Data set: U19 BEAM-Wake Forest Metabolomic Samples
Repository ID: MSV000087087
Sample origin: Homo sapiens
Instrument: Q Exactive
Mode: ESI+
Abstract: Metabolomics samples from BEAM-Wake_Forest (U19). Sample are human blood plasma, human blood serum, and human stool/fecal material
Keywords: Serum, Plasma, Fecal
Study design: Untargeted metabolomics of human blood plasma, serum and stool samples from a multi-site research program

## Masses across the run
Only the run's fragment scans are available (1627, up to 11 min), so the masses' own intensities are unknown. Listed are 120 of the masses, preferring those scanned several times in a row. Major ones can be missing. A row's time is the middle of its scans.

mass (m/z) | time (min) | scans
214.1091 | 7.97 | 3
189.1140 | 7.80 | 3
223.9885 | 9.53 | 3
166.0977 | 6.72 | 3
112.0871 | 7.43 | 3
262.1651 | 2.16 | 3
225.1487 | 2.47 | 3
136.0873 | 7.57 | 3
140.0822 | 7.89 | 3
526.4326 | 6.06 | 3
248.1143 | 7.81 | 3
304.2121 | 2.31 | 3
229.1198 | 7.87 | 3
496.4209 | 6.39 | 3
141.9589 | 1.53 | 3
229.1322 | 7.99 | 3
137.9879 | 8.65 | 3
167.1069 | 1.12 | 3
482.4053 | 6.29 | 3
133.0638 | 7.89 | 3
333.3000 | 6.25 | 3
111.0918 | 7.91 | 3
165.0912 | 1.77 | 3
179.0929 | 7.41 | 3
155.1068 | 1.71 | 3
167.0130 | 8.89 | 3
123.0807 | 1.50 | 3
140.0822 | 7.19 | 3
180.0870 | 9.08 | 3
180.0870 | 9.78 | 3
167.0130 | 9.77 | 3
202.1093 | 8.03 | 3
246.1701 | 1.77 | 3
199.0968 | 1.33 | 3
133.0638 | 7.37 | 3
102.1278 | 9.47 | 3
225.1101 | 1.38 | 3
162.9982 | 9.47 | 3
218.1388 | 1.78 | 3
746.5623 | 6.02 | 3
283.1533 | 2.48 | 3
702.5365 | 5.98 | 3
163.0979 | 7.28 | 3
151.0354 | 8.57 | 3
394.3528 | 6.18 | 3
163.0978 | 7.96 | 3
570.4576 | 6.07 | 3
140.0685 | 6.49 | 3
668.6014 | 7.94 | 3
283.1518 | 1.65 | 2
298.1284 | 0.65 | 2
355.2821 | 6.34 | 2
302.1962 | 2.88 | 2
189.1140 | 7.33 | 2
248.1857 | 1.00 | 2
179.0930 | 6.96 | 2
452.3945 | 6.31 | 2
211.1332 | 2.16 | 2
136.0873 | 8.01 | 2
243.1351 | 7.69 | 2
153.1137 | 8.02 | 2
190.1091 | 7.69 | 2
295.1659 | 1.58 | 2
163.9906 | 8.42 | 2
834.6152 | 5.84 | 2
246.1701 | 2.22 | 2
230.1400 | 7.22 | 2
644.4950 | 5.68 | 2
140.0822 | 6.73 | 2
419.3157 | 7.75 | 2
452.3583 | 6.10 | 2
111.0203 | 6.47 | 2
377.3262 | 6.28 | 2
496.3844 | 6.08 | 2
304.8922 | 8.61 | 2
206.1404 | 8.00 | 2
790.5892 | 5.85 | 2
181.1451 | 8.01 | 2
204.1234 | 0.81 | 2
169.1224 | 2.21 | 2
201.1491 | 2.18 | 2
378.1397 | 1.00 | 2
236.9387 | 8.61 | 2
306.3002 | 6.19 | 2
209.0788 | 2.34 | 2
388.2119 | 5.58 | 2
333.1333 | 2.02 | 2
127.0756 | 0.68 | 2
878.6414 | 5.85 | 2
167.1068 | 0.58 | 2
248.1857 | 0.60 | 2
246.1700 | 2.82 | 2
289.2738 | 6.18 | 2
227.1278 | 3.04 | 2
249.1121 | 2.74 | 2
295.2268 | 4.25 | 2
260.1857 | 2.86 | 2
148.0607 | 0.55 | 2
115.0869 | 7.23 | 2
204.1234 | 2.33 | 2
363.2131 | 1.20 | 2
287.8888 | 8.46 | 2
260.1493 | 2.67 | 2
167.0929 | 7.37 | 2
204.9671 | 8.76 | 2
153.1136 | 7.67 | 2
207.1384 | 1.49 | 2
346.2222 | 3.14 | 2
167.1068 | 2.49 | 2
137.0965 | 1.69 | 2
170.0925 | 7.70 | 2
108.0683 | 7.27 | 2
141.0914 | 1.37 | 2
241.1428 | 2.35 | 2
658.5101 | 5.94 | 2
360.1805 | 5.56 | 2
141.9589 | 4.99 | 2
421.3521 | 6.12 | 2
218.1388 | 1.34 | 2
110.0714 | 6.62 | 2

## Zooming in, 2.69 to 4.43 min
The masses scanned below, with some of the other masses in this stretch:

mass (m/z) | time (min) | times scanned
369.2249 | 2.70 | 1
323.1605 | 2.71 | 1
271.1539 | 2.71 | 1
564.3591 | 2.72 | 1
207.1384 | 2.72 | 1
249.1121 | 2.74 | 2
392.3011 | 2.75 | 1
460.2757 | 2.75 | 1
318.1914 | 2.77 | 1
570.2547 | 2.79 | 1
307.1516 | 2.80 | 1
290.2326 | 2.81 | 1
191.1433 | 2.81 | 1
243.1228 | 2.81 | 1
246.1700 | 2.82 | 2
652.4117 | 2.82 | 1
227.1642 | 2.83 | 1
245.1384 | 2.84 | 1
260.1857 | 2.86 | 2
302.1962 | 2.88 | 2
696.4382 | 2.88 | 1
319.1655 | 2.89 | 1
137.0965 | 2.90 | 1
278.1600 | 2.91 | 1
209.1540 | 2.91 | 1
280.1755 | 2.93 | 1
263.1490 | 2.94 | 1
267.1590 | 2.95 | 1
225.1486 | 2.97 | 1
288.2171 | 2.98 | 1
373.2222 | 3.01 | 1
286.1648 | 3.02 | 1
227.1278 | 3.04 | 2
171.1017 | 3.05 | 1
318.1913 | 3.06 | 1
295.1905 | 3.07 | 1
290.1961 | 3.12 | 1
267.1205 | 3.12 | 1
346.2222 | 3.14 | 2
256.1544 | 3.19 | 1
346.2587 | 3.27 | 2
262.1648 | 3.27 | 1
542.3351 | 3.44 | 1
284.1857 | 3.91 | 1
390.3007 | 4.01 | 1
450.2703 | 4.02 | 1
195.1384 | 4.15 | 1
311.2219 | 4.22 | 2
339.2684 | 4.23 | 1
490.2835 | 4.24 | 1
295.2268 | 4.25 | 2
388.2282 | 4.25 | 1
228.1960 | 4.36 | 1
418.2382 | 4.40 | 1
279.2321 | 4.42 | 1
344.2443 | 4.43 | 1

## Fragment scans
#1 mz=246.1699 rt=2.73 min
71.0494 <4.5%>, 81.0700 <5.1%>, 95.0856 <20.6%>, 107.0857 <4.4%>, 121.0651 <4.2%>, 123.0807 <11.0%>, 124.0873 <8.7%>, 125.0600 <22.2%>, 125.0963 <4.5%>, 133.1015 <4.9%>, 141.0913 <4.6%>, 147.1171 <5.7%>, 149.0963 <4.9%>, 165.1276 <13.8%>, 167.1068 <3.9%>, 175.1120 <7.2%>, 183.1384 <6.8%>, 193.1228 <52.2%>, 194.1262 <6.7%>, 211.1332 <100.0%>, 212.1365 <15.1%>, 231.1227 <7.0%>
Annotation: Ion C12H24NO4+, likely [M+NH4]+ of C12H20O4; structure open. (p = 0.98).
Peak formulas, by exact mass: 71.0494 = C4H7O+ | 81.0700 = C6H9+ | 95.0856 = C7H11+ | 107.0857 = C8H11+ | 121.0651 = C8H9O+ | 123.0807 = C8H11O+ | 125.0600 = C7H9O2+ | 125.0963 = C8H13O+ | 133.1015 = C10H13+ | 141.0913 = C8H13O2+ | 147.1171 = C11H15+ | 149.0963 = C10H13O+ | 165.1276 = C11H17O+ | 175.1120 = C12H15O+ | 183.1384 = C11H19O2+ loss of CH5NO2 | 193.1228 = C12H17O2+ loss of 2 H2O + NH3 | 211.1332 = C12H19O3+ loss of H2O + NH3

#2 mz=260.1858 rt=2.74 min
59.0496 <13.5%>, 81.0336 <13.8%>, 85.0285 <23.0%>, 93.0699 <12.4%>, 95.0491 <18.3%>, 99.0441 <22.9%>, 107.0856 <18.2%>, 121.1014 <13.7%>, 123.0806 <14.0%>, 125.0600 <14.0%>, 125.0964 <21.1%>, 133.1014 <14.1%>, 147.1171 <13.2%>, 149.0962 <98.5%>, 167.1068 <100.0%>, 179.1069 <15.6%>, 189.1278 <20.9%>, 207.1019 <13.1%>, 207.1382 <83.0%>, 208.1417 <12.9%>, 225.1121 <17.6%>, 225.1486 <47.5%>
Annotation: Ion formula C13H26NO4+; adduct and structure open. (p = 1.00).
Peak formulas, by exact mass: 59.0496 = C3H7O+ | 81.0336 = C5H5O+ | 85.0285 = C4H5O2+ | 93.0699 = C7H9+ | 95.0491 = C6H7O+ | 99.0441 = C5H7O2+ | 107.0856 = C8H11+ | 121.1014 = C9H13+ | 123.0806 = C8H11O+ | 125.0600 = C7H9O2+ | 125.0964 = C8H13O+ | 133.1014 = C10H13+ | 147.1171 = C11H15+ | 149.0962 = C10H13O+ | 167.1068 = C10H15O2+ | 179.1069 = C11H15O2+ | 189.1278 = C13H17O+ | 207.1382 = C13H19O2+ loss of 2 H2O + NH3 | 225.1486 = C13H21O3+ loss of H2O + NH3

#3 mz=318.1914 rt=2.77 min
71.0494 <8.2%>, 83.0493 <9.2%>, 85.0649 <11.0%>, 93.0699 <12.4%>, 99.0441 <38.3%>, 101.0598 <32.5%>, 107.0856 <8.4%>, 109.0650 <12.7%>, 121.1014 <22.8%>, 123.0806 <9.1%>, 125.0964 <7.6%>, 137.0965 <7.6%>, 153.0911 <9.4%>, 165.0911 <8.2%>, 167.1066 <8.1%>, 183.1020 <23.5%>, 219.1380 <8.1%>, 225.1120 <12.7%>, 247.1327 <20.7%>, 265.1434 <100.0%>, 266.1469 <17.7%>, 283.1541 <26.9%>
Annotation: Ion C15H28NO6+, likely [M+NH4]+ of C15H24O6; structure open. (p = 0.98).
Peak formulas, by exact mass: 71.0494 = C4H7O+ | 83.0493 = C5H7O+ | 85.0649 = C5H9O+ | 93.0699 = C7H9+ | 99.0441 = C5H7O2+ | 101.0598 = C5H9O2+ | 107.0856 = C8H11+ | 109.0650 = C7H9O+ | 121.1014 = C9H13+ | 123.0806 = C8H11O+ | 125.0964 = C8H13O+ | 137.0965 = C9H13O+ | 153.0911 = C9H13O2+ | 165.0911 = C10H13O2+ | 167.1066 = C10H15O2+ | 183.1020 = C10H15O3+ | 219.1380 = C14H19O2+ | 225.1120 = C12H17O4+ | 247.1327 = C15H19O3+ | 265.1434 = C15H21O4+ loss of 2 H2O + NH3 | 283.1541 = C15H23O5+ loss of H2O + NH3

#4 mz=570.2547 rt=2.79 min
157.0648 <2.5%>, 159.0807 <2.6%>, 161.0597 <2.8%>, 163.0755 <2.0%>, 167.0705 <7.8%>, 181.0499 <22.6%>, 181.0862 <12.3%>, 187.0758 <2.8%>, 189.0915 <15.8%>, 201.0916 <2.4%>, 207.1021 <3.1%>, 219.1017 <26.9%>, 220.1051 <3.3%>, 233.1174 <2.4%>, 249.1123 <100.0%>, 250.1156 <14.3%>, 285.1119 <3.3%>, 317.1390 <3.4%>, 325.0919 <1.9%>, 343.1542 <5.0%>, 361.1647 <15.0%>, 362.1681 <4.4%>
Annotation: Ion C27H40NO12+, likely [M+NH4]+ of C27H36O12; structure open. (p = 0.90).
Peak formulas, by exact mass: 167.0705 = C9H11O3+ | 181.0499 = C9H9O4+ | 181.0862 = C10H13O3+ | 189.0915 = C12H13O2+ | 219.1017 = C13H15O3+ | 249.1123 = C14H17O4+ | 343.1542 = C20H23O5+ | 361.1647 = C20H25O6+

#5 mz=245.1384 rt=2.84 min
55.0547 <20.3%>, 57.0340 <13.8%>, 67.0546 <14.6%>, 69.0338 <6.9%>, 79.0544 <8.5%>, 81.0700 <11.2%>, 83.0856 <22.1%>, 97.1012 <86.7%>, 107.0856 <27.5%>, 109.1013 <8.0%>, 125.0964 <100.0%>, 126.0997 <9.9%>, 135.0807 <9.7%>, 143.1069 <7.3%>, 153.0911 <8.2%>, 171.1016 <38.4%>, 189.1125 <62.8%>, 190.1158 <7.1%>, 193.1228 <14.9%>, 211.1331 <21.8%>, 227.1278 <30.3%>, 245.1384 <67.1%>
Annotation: Ion formula C12H21O5+; adduct and structure open. (p = 0.99).
Peak formulas, by exact mass: 55.0547 = C4H7+ | 57.0340 = C3H5O+ | 67.0546 = C5H7+ | 69.0338 = C4H5O+ | 79.0544 = C6H7+ | 81.0700 = C6H9+ | 83.0856 = C6H11+ | 97.1012 = C7H13+ | 107.0856 = C8H11+ | 109.1013 = C8H13+ | 125.0964 = C8H13O+ | 135.0807 = C9H11O+ | 143.1069 = C8H15O2+ | 153.0911 = C9H13O2+ loss of C3H8O3 | 171.1016 = C9H15O3+ loss of C3H6O2 | 189.1125 = C9H17O4+ loss of C3H4O | 227.1278 = C12H19O4+ loss of H2O | 245.1384 = C12H21O5+ precursor

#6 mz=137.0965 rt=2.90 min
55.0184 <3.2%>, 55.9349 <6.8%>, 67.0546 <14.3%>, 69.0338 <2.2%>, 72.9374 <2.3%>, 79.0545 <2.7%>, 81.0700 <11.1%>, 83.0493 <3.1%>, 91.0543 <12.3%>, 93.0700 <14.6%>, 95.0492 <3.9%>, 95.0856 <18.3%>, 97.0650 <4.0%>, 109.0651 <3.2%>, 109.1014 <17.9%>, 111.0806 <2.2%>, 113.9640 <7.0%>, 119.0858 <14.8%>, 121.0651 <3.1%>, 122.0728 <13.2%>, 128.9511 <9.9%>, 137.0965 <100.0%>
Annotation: Ion formula C9H13O+; adduct and structure open. (p = 1.00).
Peak formulas, by exact mass: 55.0184 = C3H3O+ loss of C6H10 | 67.0546 = C5H7+ loss of C4H6O | 69.0338 = C4H5O+ loss of C5H8 | 79.0545 = C6H7+ loss of C3H6O | 81.0700 = C6H9+ loss of C3H4O | 83.0493 = C5H7O+ loss of C4H6 | 91.0543 = C7H7+ loss of C2H6O | 93.0700 = C7H9+ loss of C2H4O | 95.0492 = C6H7O+ loss of C3H6 | 95.0856 = C7H11+ loss of C2H2O | 97.0650 = C6H9O+ loss of C3H4 | 109.0651 = C7H9O+ loss of C2H4 | 109.1014 = C8H13+ loss of CO | 111.0806 = C7H11O+ loss of C2H2 | 119.0858 = C9H11+ loss of H2O | 121.0651 = C8H9O+ loss of CH4 | 122.0728 = C8H10O+• | 137.0965 = C9H13O+ precursor

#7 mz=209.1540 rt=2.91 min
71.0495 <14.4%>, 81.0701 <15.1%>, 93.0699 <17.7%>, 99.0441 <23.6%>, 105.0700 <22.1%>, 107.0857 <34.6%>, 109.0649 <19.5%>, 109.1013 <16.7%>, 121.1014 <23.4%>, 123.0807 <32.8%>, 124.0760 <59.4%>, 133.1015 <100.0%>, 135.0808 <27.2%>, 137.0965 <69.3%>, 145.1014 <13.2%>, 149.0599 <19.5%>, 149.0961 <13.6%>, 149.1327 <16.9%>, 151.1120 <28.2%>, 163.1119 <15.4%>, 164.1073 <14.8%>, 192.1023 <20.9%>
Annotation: Ion formula C13H21O2+; adduct and structure open. (p = 1.00).
Peak formulas, by exact mass: 71.0495 = C4H7O+ | 81.0701 = C6H9+ | 93.0699 = C7H9+ | 99.0441 = C5H7O2+ | 105.0700 = C8H9+ | 107.0857 = C8H11+ | 109.0649 = C7H9O+ | 109.1013 = C8H13+ | 121.1014 = C9H13+ loss of C4H8O2 | 123.0807 = C8H11O+ loss of C5H10O | 133.1015 = C10H13+ loss of C3H8O2 | 135.0808 = C9H11O+ loss of C4H10O | 137.0965 = C9H13O+ loss of C4H8O | 145.1014 = C11H13+ | 149.0961 = C10H13O+ loss of C3H8O | 149.1327 = C11H17+ loss of C2H4O2 | 151.1120 = C10H15O+ loss of C3H6O | 163.1119 = C11H15O+ loss of C2H6O

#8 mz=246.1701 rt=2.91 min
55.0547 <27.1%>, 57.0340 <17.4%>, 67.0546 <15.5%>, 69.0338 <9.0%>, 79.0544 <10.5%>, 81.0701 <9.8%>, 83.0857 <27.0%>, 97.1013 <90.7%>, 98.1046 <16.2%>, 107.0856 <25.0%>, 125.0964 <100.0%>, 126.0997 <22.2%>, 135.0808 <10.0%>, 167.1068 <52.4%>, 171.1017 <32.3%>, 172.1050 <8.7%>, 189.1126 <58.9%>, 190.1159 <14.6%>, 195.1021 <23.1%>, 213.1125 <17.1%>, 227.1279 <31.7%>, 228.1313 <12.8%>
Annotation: Ion C12H24NO4+, likely [M+NH4]+ of C12H20O4; structure open. (p = 0.99).
Peak formulas, by exact mass: 55.0547 = C4H7+ | 57.0340 = C3H5O+ | 67.0546 = C5H7+ | 69.0338 = C4H5O+ | 79.0544 = C6H7+ | 81.0701 = C6H9+ | 83.0857 = C6H11+ | 97.1013 = C7H13+ | 107.0856 = C8H11+ | 125.0964 = C8H13O+ | 135.0808 = C9H11O+ | 167.1068 = C10H15O2+ | 171.1017 = C9H15O3+ loss of C3H9NO | 189.1126 = C9H17O4+ loss of C3H7N
Candidates for C12H20O4 [M+NH4]+, with the chance of each: 2-methyl-1,4-dioxacyclotridecane-5,13-dione, CC1COC(=O)CCCCCCCC(=O)O1 (20%) | 1,5-dioxacyclotetradecane-6,14-dione, O=C1CCCCCCCC(=O)OCCCO1 (10%) | other (70%)

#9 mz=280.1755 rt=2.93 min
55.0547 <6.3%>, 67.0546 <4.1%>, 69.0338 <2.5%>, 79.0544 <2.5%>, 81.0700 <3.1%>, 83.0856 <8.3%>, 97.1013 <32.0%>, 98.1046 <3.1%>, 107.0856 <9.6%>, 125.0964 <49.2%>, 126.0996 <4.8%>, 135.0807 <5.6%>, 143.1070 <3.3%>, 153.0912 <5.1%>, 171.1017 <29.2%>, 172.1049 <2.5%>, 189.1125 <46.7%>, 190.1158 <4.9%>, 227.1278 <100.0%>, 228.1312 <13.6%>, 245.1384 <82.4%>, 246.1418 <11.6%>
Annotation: Ion C12H26NO6+, likely [M+NH4]+ of C12H22O6; structure open. (p = 1.00).
Peak formulas, by exact mass: 55.0547 = C4H7+ | 67.0546 = C5H7+ | 83.0856 = C6H11+ | 97.1013 = C7H13+ | 107.0856 = C8H11+ | 125.0964 = C8H13O+ | 135.0807 = C9H11O+ | 153.0912 = C9H13O2+ | 171.1017 = C9H15O3+ | 189.1125 = C9H17O4+ loss of C3H9NO2 | 227.1278 = C12H19O4+ loss of 2 H2O + NH3 | 245.1384 = C12H21O5+ loss of H2O + NH3

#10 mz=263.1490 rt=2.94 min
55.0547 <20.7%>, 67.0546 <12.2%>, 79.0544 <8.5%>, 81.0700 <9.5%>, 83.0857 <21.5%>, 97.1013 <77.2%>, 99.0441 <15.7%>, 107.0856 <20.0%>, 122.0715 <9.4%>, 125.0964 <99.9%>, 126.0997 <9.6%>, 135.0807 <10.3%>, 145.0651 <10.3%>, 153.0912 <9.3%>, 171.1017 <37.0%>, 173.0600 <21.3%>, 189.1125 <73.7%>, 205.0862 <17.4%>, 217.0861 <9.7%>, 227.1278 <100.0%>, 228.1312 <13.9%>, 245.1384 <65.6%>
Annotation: Appears at about the same time as scan 9, and the two masses fit one molecule, C12H22O6, as [M+NH4]+ there and [M+H]+ here. [M+H]+ of C12H22O6. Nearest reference: MG 9:1;O2; the fit is partial.
Peak formulas, by exact mass: 55.0547 = C4H7+ | 67.0546 = C5H7+ | 79.0544 = C6H7+ | 81.0700 = C6H9+ | 83.0857 = C6H11+ | 97.1013 = C7H13+ | 107.0856 = C8H11+ | 125.0964 = C8H13O+ | 135.0807 = C9H11O+ | 153.0912 = C9H13O2+ | 171.1017 = C9H15O3+ loss of C3H8O3 | 189.1125 = C9H17O4+ loss of C3H6O2 | 227.1278 = C12H19O4+ loss of 2 H2O | 245.1384 = C12H21O5+ loss of H2O

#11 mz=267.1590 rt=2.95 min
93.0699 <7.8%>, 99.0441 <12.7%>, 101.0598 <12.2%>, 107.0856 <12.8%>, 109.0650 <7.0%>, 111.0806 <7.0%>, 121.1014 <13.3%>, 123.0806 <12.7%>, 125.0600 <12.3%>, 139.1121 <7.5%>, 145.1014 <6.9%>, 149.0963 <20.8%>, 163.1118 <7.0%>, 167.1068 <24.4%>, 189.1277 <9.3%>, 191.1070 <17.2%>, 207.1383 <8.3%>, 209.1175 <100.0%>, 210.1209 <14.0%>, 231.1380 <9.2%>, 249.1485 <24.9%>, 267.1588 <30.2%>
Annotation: Ion formula C15H23O4+; adduct and structure open. (p = 1.00).
Peak formulas, by exact mass: 93.0699 = C7H9+ | 99.0441 = C5H7O2+ | 101.0598 = C5H9O2+ | 107.0856 = C8H11+ | 109.0650 = C7H9O+ | 111.0806 = C7H11O+ | 121.1014 = C9H13+ | 123.0806 = C8H11O+ | 125.0600 = C7H9O2+ | 139.1121 = C9H15O+ | 145.1014 = C11H13+ | 149.0963 = C10H13O+ | 163.1118 = C11H15O+ | 167.1068 = C10H15O2+ | 189.1277 = C13H17O+ loss of C2H6O3 | 191.1070 = C12H15O2+ loss of C3H8O2 | 207.1383 = C13H19O2+ loss of C2H4O2 | 209.1175 = C12H17O3+ loss of C3H6O | 231.1380 = C15H19O2+ loss of 2 H2O | 249.1485 = C15H21O3+ loss of H2O | 267.1588 = C15H23O4+ precursor

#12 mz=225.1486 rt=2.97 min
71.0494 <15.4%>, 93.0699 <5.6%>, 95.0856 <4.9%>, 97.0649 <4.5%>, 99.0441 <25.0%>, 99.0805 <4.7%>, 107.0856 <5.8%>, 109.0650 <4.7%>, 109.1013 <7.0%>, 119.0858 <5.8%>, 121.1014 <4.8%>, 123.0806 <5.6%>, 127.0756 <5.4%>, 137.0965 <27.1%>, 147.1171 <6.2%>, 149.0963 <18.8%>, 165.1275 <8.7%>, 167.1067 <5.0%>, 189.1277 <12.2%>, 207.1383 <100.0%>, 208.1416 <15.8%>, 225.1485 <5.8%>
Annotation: Ion formula C13H21O3+; adduct and structure open. (p = 1.00).
Peak formulas, by exact mass: 71.0494 = C4H7O+ | 93.0699 = C7H9+ | 95.0856 = C7H11+ | 97.0649 = C6H9O+ | 99.0441 = C5H7O2+ | 99.0805 = C6H11O+ | 107.0856 = C8H11+ | 109.0650 = C7H9O+ | 109.1013 = C8H13+ | 119.0858 = C9H11+ | 121.1014 = C9H13+ | 123.0806 = C8H11O+ | 127.0756 = C7H11O2+ loss of C6H10O | 137.0965 = C9H13O+ loss of C4H8O2 | 147.1171 = C11H15+ loss of C2H6O3 | 149.0963 = C10H13O+ loss of C3H8O2 | 165.1275 = C11H17O+ loss of C2H4O2 | 167.1067 = C10H15O2+ loss of C3H6O | 189.1277 = C13H17O+ loss of 2 H2O | 207.1383 = C13H19O2+ loss of H2O | 225.1485 = C13H21O3+ precursor

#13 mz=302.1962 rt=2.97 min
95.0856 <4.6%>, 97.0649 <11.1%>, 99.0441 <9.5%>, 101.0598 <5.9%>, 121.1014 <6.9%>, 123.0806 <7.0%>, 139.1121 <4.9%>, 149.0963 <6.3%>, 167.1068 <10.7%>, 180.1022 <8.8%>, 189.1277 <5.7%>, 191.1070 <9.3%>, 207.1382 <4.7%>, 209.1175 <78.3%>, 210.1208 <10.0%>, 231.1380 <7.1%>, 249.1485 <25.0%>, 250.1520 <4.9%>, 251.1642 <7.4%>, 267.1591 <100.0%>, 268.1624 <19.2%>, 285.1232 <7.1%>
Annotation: Ion C15H28NO5+, likely [M+NH4]+ of C15H24O5; structure open. (p = 0.97).
Peak formulas, by exact mass: 95.0856 = C7H11+ | 97.0649 = C6H9O+ | 99.0441 = C5H7O2+ | 101.0598 = C5H9O2+ | 121.1014 = C9H13+ | 123.0806 = C8H11O+ | 139.1121 = C9H15O+ | 149.0963 = C10H13O+ | 167.1068 = C10H15O2+ | 189.1277 = C13H17O+ | 191.1070 = C12H15O2+ | 207.1382 = C13H19O2+ | 209.1175 = C12H17O3+ | 231.1380 = C15H19O2+ | 249.1485 = C15H21O3+ loss of 2 H2O + NH3 | 267.1591 = C15H23O4+ loss of H2O + NH3

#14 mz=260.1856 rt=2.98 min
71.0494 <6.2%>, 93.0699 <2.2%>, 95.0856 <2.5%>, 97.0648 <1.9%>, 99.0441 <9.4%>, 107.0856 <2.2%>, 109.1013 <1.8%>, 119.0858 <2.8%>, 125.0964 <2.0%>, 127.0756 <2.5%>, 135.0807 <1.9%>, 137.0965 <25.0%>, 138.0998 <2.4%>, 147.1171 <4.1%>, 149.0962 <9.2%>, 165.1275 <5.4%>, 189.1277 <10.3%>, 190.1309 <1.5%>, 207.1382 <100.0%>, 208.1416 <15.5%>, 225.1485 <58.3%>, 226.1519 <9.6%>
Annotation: Ion C13H26NO4+, likely [M+NH4]+ of C13H22O4; structure open. (p = 0.99).
Peak formulas, by exact mass: 71.0494 = C4H7O+ | 99.0441 = C5H7O2+ | 137.0965 = C9H13O+ | 147.1171 = C11H15+ | 149.0962 = C10H13O+ | 165.1275 = C11H17O+ | 189.1277 = C13H17O+ | 207.1382 = C13H19O2+ loss of 2 H2O + NH3 | 225.1485 = C13H21O3+ loss of H2O + NH3

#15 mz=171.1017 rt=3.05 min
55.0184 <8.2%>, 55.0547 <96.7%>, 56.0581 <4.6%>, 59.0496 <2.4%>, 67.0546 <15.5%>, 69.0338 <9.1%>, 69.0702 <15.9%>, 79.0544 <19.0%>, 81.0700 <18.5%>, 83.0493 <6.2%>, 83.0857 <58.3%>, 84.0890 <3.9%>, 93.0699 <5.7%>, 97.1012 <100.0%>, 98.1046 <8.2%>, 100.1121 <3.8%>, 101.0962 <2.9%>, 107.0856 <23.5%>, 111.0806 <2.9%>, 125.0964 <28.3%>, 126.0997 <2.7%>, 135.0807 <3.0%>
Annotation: Ion formula C9H15O3+; adduct and structure open. (p = 1.00).
Peak formulas, by exact mass: 55.0184 = C3H3O+ | 55.0547 = C4H7+ | 67.0546 = C5H7+ | 69.0338 = C4H5O+ | 69.0702 = C5H9+ | 79.0544 = C6H7+ loss of C3H8O3 | 81.0700 = C6H9+ loss of C3H6O3 | 83.0493 = C5H7O+ loss of C4H8O2 | 83.0857 = C6H11+ loss of C3H4O3 | 93.0699 = C7H9+ loss of C2H6O3 | 97.1012 = C7H13+ loss of C2H2O3 | 107.0856 = C8H11+ loss of CH2O2 + H2O | 125.0964 = C8H13O+ loss of CH2O2

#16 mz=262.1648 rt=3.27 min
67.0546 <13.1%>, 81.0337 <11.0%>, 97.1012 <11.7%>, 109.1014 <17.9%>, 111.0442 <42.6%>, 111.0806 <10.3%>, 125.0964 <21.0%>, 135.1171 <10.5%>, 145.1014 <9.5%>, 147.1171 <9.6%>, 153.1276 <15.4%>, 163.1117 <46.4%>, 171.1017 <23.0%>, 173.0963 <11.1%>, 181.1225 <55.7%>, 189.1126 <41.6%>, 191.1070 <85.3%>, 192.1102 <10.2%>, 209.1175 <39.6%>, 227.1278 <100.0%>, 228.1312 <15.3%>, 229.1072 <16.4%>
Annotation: Level 3: C12H20O5 | [M+NH4]+ | 4-Oxododecanedioic acid or isomer | O=C(O)CCCCCCCC(=O)CCC(=O)O.
Peak formulas, by exact mass: 97.1012 = C7H13+ | 109.1014 = C8H13+ | 111.0442 = C6H7O2+ | 111.0806 = C7H11O+ | 135.1171 = C10H15+ | 145.1014 = C11H13+ | 147.1171 = C11H15+ | 153.1276 = C10H17O+ | 163.1117 = C11H15O+ | 173.0963 = C12H13O+ | 181.1225 = C11H17O2+ | 191.1070 = C12H15O2+ | 209.1175 = C12H17O3+ loss of 2 H2O + NH3 | 227.1278 = C12H19O4+ loss of H2O + NH3

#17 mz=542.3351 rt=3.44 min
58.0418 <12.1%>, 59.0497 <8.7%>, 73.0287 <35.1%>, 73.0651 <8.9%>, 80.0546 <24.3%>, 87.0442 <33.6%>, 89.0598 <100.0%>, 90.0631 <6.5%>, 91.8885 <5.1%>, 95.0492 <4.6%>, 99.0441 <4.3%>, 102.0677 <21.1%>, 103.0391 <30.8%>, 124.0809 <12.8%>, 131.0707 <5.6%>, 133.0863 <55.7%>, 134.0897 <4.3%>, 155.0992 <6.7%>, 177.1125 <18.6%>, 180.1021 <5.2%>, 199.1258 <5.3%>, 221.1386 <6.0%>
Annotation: Fragments with one fitting formula: 133.0863 C6H13O3+, 131.0707 C6H11O3+, 103.0391 C4H7O3+, 89.0598 C4H9O2+, 87.0442 C4H7O2+, 73.0651 C4H9O+, 73.0287 C3H5O2+, 59.0497 C3H7O+. Commonly read as 133.0863 (polyethylene glycol unit), 89.0598 (polyethylene glycol unit), though other structures fit.

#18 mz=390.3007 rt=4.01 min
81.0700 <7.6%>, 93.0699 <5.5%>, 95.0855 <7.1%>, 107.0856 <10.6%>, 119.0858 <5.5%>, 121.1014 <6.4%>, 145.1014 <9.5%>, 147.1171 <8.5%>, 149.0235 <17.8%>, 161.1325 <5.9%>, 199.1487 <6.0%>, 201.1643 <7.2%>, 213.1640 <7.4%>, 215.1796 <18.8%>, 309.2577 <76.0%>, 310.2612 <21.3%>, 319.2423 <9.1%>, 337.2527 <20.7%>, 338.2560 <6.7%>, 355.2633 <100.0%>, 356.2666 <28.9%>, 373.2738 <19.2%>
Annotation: Ion formula C24H40NO3+; adduct and structure open. (p = 0.98). Likely class: Steroids and steroid derivatives.
Peak formulas, by exact mass: 81.0700 = C6H9+ | 93.0699 = C7H9+ | 95.0855 = C7H11+ | 107.0856 = C8H11+ | 119.0858 = C9H11+ | 121.1014 = C9H13+ | 145.1014 = C11H13+ | 147.1171 = C11H15+ | 149.0235 = C8H5O3+ | 161.1325 = C12H17+ | 199.1487 = C15H19+ | 201.1643 = C15H21+ | 213.1640 = C16H21+ | 215.1796 = C16H23+ | 309.2577 = C23H33+ | 319.2423 = C24H31+ | 337.2527 = C24H33O+ loss of 2 H2O + NH3 | 355.2633 = C24H35O2+ loss of H2O + NH3 | 373.2738 = C24H37O3+ loss of NH3
Candidates, with the chance of each: CC(CCC(=O)O)C1CCC2C3=CCC4CCCCC4(C)C3CC(=O)C21C as [M+NH4]+ (in silico) (7%) | CC(CCC(=O)O)C1CCC2C3CCC4CC(N)CCC4(C)C3CC(=O)C12C as [M+H]+ (in silico) (3%) | other (90%)

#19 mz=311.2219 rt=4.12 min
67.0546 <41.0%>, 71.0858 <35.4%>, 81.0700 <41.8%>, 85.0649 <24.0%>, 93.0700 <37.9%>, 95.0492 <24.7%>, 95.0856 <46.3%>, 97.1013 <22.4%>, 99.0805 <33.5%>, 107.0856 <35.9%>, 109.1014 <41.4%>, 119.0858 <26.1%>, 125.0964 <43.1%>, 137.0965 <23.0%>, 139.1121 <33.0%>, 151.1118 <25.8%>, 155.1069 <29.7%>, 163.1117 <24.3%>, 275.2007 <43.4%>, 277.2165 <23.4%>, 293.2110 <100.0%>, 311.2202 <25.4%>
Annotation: Ion formula C18H31O4+; adduct and structure open. (p = 1.00).
Peak formulas, by exact mass: 67.0546 = C5H7+ | 71.0858 = C5H11+ | 81.0700 = C6H9+ | 85.0649 = C5H9O+ | 93.0700 = C7H9+ | 95.0492 = C6H7O+ | 95.0856 = C7H11+ | 97.1013 = C7H13+ | 99.0805 = C6H11O+ | 107.0856 = C8H11+ | 109.1014 = C8H13+ | 119.0858 = C9H11+ | 125.0964 = C8H13O+ | 137.0965 = C9H13O+ | 139.1121 = C9H15O+ | 151.1118 = C10H15O+ | 155.1069 = C9H15O2+ | 163.1117 = C11H15O+ | 275.2007 = C18H27O2+ loss of 2 H2O | 293.2110 = C18H29O3+ loss of H2O | 311.2202 = C18H31O4+ precursor

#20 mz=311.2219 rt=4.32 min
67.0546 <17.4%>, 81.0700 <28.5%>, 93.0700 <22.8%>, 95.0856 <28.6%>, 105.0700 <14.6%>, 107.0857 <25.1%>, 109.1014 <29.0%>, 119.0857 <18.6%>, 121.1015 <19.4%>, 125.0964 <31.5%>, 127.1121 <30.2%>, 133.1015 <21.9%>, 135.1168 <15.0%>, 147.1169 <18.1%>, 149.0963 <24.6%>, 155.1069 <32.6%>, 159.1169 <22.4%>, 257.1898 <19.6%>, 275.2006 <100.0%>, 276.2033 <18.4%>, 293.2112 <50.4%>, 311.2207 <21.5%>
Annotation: Ion formula C18H31O4+; adduct and structure open. (p = 1.00). Likely class: Fatty Acyls.
Peak formulas, by exact mass: 67.0546 = C5H7+ | 81.0700 = C6H9+ | 93.0700 = C7H9+ | 95.0856 = C7H11+ | 105.0700 = C8H9+ | 107.0857 = C8H11+ | 109.1014 = C8H13+ | 119.0857 = C9H11+ | 121.1015 = C9H13+ | 125.0964 = C8H13O+ | 127.1121 = C8H15O+ | 133.1015 = C10H13+ | 135.1168 = C10H15+ | 147.1169 = C11H15+ | 149.0963 = C10H13O+ | 155.1069 = C9H15O2+ | 159.1169 = C12H15+ | 257.1898 = C18H25O+ loss of 3 H2O | 275.2006 = C18H27O2+ loss of 2 H2O | 293.2112 = C18H29O3+ loss of H2O | 311.2207 = C18H31O4+ precursor

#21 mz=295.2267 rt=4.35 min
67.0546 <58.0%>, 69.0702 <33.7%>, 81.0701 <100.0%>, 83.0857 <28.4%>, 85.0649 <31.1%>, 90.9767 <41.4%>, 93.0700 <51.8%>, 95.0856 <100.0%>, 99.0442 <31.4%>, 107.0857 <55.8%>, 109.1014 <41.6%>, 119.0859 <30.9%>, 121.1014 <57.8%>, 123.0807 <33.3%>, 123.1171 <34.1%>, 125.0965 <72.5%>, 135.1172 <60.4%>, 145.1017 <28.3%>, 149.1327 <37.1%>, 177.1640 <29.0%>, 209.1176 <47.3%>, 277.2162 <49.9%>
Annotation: Ion formula C18H31O3+; adduct and structure open. (p = 1.00).
Peak formulas, by exact mass: 67.0546 = C5H7+ | 69.0702 = C5H9+ | 81.0701 = C6H9+ | 83.0857 = C6H11+ | 85.0649 = C5H9O+ | 93.0700 = C7H9+ | 95.0856 = C7H11+ | 99.0442 = C5H7O2+ | 107.0857 = C8H11+ | 109.1014 = C8H13+ | 119.0859 = C9H11+ | 121.1014 = C9H13+ | 123.0807 = C8H11O+ | 123.1171 = C9H15+ | 125.0965 = C8H13O+ | 135.1172 = C10H15+ | 145.1017 = C11H13+ | 149.1327 = C11H17+ | 177.1640 = C13H21+ | 209.1176 = C12H17O3+ loss of C6H14 | 277.2162 = C18H29O2+ loss of H2O

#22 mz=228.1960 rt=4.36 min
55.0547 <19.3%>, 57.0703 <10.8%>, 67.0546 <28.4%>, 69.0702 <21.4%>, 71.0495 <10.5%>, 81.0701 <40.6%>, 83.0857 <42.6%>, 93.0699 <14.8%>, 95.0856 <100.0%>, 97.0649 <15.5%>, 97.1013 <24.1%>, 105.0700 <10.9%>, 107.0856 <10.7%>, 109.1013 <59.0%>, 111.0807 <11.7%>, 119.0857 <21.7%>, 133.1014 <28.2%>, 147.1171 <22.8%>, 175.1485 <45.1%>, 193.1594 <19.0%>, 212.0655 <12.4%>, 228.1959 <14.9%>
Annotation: Ion formula C13H26NO2+; adduct and structure open. (p = 1.00). Likely class: Fatty Acyls.
Peak formulas, by exact mass: 55.0547 = C4H7+ | 57.0703 = C4H9+ | 67.0546 = C5H7+ | 69.0702 = C5H9+ | 71.0495 = C4H7O+ | 81.0701 = C6H9+ | 83.0857 = C6H11+ | 93.0699 = C7H9+ | 95.0856 = C7H11+ | 97.0649 = C6H9O+ | 97.1013 = C7H13+ | 105.0700 = C8H9+ | 107.0856 = C8H11+ | 109.1013 = C8H13+ | 111.0807 = C7H11O+ | 119.0857 = C9H11+ | 133.1014 = C10H13+ | 147.1171 = C11H15+ | 175.1485 = C13H19+ loss of 2 H2O + NH3 | 193.1594 = C13H21O+ loss of H2O + NH3 | 228.1959 = C13H26NO2+ precursor

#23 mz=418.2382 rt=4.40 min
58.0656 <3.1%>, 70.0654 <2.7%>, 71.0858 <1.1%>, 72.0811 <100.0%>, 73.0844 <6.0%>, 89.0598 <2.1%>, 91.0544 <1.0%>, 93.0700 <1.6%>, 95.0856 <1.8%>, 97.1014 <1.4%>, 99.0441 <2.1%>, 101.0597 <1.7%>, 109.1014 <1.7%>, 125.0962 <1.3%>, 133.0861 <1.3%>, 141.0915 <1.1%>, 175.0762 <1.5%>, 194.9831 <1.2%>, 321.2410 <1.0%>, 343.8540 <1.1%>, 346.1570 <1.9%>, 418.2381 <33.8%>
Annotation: Ion C27H32NO3+, likely [M+H]+ of C27H31NO3; structure open. (p = 0.98). Likely class: Stilbenes.
Peak formulas, by exact mass: 72.0811 = C4H10N+ | 418.2381 = C27H32NO3+ precursor
Candidates for C27H31NO3 [M+H]+, with the chance of each: CCC(=C(c1ccc(OCCN(C)C)cc1)c1ccc(O)c(OC)c1)c1ccccc1 (7%) | CN(C)CCOc1ccc(C(=C(CCCO)c2ccccc2)c2ccc(O)cc2)cc1 (5%) | other (88%)

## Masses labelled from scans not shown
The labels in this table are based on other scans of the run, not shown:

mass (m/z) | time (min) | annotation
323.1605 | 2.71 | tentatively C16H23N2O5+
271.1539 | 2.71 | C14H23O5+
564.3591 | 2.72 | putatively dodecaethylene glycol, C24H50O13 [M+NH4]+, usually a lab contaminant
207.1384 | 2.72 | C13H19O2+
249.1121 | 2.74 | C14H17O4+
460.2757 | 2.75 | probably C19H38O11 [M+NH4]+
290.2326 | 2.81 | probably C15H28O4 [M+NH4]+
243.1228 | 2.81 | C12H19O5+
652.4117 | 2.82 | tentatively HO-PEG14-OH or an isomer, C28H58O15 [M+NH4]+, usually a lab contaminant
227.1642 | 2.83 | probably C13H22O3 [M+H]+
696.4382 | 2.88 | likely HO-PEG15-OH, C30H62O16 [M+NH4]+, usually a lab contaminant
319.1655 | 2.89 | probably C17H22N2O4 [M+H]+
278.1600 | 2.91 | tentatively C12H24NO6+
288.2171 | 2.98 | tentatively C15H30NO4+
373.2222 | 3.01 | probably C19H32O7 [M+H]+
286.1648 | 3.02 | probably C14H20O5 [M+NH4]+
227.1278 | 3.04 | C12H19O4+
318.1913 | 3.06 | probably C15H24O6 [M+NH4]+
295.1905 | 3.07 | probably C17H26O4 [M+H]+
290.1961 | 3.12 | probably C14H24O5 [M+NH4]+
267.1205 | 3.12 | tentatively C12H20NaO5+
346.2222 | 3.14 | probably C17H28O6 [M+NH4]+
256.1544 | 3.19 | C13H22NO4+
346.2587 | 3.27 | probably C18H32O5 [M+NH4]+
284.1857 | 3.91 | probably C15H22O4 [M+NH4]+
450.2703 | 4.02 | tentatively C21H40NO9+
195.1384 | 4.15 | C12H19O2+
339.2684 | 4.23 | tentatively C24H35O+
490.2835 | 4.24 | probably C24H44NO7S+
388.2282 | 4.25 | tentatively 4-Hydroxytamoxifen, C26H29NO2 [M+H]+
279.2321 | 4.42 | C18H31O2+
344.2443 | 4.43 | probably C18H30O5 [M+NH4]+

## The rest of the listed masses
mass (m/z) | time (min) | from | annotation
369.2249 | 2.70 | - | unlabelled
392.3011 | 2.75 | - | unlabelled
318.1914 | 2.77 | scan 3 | probably C15H24O6 [M+NH4]+
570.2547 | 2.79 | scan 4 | probably C27H36O12 [M+NH4]+
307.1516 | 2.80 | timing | probably [M+Na]+ of the molecule that gives 302.1962 (C15H24O5)
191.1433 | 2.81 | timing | probably [M+H-2H2O]+ of the molecule that gives 227.1642 (C13H22O3)
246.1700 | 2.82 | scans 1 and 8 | probably C12H20O4 [M+NH4]+
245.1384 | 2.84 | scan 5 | C12H21O5+
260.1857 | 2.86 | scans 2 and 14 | probably C13H22O4 [M+NH4]+
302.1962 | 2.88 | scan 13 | probably C15H24O5 [M+NH4]+
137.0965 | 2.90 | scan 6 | C9H13O+
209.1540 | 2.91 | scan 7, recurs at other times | C13H21O2+ (perhaps background, or a peak's tail)
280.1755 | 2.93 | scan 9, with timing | probably [M+NH4]+ of the molecule that gives 263.1490 (tentatively MG 9:1;O2 or an isomer)
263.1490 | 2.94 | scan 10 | tentatively MG 9:1;O2 or an isomer, C12H22O6 [M+H]+
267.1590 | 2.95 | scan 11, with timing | probably [M+H-H2O]+ of the molecule that gives 302.1962 (C15H24O5)
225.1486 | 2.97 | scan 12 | C13H21O3+
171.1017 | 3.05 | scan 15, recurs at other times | C9H15O3+ (perhaps background, or a peak's tail)
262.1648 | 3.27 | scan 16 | tentatively 4-Oxododecanedioic acid or an isomer, C12H20O5 [M+NH4]+
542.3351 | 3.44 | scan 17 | unlabelled
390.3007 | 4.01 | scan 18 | C24H40NO3+
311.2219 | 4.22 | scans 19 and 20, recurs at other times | C18H31O4+ (perhaps background, or a peak's tail)
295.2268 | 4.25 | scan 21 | C18H31O3+
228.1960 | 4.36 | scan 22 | C13H26NO2+
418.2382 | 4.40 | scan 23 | probably C27H31NO3 [M+H]+

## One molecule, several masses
- At 2.83 min, 2 masses probably come from one molecule, C13H22O3: 227.1642 [M+H]+ and 191.1433 [M+H-2H2O]+.
- At 2.88 min, 3 masses probably come from one molecule, C15H24O5: 302.1962 [M+NH4]+, 307.1516 [M+Na]+ and 267.1590 [M+H-H2O]+.
- At 2.94 min, 2 masses probably come from one molecule, tentatively MG 9:1;O2 or an isomer (C12H22O6): 263.1490 [M+H]+ and 280.1755 [M+NH4]+.